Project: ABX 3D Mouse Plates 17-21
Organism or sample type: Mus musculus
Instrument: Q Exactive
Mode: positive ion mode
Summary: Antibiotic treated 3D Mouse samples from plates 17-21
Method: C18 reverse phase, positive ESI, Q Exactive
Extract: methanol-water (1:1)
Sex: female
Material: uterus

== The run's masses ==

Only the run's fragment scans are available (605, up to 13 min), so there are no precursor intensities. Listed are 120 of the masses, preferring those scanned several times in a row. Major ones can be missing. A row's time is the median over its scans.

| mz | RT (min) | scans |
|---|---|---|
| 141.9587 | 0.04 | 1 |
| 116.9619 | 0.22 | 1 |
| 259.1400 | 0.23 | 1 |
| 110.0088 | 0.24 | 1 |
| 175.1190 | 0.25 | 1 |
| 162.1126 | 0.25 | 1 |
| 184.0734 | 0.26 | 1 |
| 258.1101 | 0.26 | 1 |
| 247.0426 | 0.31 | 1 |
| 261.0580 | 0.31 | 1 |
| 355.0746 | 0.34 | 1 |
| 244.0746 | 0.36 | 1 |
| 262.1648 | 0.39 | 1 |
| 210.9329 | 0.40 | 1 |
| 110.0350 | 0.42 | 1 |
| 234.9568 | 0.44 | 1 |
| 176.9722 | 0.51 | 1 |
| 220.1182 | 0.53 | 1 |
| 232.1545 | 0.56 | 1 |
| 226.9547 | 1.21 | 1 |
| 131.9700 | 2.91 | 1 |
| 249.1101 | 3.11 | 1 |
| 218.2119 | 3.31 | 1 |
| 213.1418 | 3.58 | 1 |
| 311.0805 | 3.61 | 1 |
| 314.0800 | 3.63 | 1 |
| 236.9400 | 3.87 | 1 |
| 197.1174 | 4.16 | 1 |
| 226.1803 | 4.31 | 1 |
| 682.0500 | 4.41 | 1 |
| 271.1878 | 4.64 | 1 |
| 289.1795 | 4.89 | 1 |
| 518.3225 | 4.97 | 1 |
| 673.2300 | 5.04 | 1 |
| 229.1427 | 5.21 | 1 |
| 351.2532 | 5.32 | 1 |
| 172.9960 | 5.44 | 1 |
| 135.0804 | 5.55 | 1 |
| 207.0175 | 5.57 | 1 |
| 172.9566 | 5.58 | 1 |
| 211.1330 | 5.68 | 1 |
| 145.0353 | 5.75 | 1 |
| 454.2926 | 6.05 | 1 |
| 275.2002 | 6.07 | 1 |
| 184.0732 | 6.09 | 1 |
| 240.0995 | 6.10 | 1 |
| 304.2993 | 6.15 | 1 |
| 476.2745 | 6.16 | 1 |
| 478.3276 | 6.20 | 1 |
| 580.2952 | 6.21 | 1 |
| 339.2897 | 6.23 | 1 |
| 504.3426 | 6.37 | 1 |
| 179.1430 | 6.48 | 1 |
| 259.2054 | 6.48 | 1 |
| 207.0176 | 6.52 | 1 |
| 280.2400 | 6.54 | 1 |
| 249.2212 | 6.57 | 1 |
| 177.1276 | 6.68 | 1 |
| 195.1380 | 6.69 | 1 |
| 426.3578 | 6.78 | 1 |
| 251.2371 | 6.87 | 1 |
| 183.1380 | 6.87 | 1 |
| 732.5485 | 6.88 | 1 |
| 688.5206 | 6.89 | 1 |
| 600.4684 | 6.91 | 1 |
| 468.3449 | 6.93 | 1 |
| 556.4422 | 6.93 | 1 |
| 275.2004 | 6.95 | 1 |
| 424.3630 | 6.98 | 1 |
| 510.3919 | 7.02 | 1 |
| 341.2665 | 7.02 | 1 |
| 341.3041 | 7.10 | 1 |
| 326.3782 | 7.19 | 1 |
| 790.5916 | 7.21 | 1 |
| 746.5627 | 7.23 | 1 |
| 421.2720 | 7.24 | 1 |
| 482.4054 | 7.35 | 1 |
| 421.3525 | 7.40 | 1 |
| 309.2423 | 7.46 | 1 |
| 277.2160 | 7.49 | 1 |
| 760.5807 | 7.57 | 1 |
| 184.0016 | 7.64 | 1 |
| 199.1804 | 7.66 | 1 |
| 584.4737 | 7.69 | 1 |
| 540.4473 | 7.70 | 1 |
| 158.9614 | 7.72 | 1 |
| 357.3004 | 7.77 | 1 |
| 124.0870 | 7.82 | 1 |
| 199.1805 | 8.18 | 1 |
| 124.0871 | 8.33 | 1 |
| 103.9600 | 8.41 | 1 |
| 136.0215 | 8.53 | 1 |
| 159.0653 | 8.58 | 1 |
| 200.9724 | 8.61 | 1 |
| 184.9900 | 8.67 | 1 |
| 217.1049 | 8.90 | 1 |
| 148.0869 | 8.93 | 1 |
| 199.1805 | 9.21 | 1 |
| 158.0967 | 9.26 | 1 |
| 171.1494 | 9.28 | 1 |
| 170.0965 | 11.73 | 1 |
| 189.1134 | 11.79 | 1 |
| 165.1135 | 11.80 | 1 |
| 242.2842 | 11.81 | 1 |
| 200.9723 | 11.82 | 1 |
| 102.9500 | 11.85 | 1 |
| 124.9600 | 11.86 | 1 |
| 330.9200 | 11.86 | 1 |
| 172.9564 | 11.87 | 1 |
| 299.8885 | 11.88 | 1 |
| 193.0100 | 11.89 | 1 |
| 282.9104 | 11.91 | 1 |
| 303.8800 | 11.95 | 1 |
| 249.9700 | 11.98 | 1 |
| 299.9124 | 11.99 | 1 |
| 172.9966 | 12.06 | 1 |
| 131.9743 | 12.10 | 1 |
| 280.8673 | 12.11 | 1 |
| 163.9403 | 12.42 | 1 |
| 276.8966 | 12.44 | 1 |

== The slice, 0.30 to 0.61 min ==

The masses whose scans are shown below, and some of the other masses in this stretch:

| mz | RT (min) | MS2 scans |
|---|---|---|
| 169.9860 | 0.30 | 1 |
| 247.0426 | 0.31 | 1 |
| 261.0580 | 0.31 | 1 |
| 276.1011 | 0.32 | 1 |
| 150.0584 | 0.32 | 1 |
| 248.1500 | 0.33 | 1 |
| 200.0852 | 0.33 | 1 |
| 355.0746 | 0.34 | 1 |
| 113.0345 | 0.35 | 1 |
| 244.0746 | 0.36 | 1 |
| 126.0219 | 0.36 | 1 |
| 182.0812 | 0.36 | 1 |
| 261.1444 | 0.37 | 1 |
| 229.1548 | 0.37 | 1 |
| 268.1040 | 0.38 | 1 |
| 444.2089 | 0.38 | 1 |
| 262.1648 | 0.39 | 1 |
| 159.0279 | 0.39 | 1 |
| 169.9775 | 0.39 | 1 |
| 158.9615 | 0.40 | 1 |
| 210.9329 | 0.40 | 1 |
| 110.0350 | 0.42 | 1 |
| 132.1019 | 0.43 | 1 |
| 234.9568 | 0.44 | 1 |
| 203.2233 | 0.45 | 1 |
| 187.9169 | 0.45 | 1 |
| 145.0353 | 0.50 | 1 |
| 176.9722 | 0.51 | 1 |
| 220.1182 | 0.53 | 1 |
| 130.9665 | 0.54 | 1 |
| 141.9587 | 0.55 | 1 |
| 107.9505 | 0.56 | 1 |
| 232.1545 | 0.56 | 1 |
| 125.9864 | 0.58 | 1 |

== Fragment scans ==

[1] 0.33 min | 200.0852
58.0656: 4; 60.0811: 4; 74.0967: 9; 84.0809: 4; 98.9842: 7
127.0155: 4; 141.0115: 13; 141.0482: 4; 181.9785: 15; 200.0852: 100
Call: Precursor loses C3H9N to 141.0115. Formula: undetermined. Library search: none.

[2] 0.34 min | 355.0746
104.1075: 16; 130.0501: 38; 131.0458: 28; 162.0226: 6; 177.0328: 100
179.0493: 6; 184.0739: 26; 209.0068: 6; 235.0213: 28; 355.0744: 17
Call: Likely Cys-Gly disulfide, NC(CSSCC(N)C(=O)NCC(=O)O)C(=O)NCC(=O)O or a close isomer (C10H18N4O6S2, [M+H]+). Likely class: Carboxylic acids and derivatives.
Assigned peaks:
- 104.1075 C5H14NO+
- 130.0501 C5H8NO3+
- 131.0458 C4H7N2O3+
- 162.0226 C5H8NO3S+
- 177.0328 C5H9N2O3S+
- 179.0493 C5H11N2O3S+
- 235.0213 C7H11N2O3S2+
- 355.0744 C10H19N4O6S2+ (precursor)

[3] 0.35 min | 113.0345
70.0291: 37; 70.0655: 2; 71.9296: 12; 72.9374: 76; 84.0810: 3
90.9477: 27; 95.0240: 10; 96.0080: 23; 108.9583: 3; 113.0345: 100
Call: Likely Uracil, O=c1cc[nH]c(=O)[nH]1 (C4H4N2O2, [M+H]+).

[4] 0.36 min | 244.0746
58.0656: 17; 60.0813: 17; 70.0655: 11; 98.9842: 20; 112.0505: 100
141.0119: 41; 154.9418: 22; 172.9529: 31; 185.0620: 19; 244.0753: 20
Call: Formula: undetermined. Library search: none.

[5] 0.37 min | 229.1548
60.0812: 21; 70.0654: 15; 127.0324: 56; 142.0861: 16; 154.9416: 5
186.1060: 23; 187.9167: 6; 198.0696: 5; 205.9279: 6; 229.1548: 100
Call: The ion is C11H21N2O3+. This scan alone may not settle the call.

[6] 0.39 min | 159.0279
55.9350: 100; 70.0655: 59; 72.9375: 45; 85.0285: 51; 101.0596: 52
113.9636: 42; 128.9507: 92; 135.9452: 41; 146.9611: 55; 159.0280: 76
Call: Reads as inorganic or metal-containing ion.

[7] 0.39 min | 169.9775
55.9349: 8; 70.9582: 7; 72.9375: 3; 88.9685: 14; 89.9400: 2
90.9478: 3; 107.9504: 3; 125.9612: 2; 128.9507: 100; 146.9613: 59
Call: Reads as inorganic or metal-containing ion.

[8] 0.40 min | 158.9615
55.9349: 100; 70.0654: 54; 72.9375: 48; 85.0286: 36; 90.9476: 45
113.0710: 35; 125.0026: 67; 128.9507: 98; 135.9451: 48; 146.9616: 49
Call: Reads as salt cluster ion.

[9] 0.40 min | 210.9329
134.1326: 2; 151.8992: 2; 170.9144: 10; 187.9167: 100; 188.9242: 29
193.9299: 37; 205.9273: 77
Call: Reads as inorganic or metal-containing ion.

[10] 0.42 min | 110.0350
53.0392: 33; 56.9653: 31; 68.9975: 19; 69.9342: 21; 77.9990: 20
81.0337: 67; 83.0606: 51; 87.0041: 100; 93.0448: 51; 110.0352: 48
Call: Best ion formula, uncertain: C4H4N3O+. The call may need more than this one scan. Some main peaks are unassigned, so the spectrum may be mixed.

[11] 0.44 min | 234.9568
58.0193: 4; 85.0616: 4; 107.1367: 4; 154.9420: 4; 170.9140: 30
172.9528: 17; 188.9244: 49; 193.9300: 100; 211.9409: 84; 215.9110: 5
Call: Reads as inorganic or metal-containing ion.

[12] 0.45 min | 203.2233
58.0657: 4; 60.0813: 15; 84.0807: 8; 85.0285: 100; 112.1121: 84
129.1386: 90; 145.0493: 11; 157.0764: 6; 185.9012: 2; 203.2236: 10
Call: C10H26N4, seen as [M+H]+; assigned to Spermine, NCCCNCCCCNCCCN. Some main peaks are unassigned, so the spectrum may be mixed.

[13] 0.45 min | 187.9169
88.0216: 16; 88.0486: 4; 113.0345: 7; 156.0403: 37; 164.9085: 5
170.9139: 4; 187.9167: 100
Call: Reads as inorganic or metal-containing ion. This scan alone may not settle the call.

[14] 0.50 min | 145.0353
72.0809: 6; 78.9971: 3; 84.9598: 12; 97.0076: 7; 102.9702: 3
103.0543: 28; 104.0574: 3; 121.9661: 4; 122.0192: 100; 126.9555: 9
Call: Formula: undetermined. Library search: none.

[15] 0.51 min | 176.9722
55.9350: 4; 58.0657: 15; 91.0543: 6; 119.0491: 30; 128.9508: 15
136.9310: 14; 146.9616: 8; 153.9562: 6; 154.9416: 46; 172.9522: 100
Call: Reads as inorganic or metal-containing ion.

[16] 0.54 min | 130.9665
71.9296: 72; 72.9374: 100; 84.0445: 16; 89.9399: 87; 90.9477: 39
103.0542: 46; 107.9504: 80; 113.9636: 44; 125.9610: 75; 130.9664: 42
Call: Probably not a sample metabolite as such: iron adduct ion, FeC2H5NO2+.

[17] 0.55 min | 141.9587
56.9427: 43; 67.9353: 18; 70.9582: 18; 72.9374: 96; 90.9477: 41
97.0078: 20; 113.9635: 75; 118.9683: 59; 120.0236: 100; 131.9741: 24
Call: Reads as inorganic or metal-containing ion.

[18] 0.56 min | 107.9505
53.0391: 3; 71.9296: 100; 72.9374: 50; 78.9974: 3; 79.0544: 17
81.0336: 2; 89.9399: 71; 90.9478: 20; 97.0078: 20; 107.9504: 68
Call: Reads as inorganic or metal-containing ion.

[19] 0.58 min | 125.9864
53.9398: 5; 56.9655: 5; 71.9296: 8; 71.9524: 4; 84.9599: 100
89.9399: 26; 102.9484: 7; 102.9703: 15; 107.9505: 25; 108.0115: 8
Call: Reads as inorganic or metal-containing ion.

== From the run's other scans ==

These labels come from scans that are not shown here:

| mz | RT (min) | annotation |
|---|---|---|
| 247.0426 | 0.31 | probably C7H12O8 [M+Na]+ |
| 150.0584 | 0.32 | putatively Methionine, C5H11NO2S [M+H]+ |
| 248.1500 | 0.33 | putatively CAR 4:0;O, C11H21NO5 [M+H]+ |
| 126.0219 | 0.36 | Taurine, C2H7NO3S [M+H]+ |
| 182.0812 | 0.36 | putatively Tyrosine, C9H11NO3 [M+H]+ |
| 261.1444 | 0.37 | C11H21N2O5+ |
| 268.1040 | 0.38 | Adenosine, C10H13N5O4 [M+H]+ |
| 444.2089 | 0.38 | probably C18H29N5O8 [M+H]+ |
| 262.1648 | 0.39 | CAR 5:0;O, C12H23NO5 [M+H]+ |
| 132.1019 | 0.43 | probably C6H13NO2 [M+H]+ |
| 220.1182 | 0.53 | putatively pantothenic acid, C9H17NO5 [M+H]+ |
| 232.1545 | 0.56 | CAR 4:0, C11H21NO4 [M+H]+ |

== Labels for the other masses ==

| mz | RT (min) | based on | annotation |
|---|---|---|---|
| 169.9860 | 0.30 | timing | probably [M+2Na-H]+ of the molecule that gives 126.0219 (Taurine) |
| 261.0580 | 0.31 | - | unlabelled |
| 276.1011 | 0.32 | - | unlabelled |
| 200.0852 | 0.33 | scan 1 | unlabelled |
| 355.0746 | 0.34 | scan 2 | likely Cys-Gly disulfide or an isomer, C10H18N4O6S2 [M+H]+ |
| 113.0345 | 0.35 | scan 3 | likely Uracil, C4H4N2O2 [M+H]+ |
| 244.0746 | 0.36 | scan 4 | unlabelled |
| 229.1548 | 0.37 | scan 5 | probably C11H21N2O3+ |
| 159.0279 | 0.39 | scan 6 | probably an inorganic or metal-containing ion |
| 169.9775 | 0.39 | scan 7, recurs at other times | probably an inorganic or metal-containing ion (perhaps background, or a peak's tail) |
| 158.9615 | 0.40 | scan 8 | probably a salt cluster ion |
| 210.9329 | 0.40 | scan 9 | probably an inorganic or metal-containing ion |
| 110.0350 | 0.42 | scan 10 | tentatively C4H4N3O+ (the spectrum may be mixed) |
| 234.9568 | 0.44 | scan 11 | probably an inorganic or metal-containing ion |
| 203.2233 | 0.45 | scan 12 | likely Spermine, C10H26N4 [M+H]+ (the spectrum may be mixed) |
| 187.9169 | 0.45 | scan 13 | probably an inorganic or metal-containing ion |
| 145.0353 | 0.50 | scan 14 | unlabelled |
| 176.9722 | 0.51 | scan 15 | probably an inorganic or metal-containing ion |
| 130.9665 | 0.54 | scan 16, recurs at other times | probably an iron adduct ion (perhaps background, or a peak's tail) |
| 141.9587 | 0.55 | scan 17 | probably an inorganic or metal-containing ion |
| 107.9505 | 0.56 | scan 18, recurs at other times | probably an inorganic or metal-containing ion (perhaps background, or a peak's tail) |
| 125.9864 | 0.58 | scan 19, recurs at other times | probably an inorganic or metal-containing ion (perhaps background, or a peak's tail) |

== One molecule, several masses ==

- At 0.36 min, 2 masses probably come from one molecule, Taurine (C2H7NO3S): 126.0219 [M+H]+ and 169.9860 [M+2Na-H]+.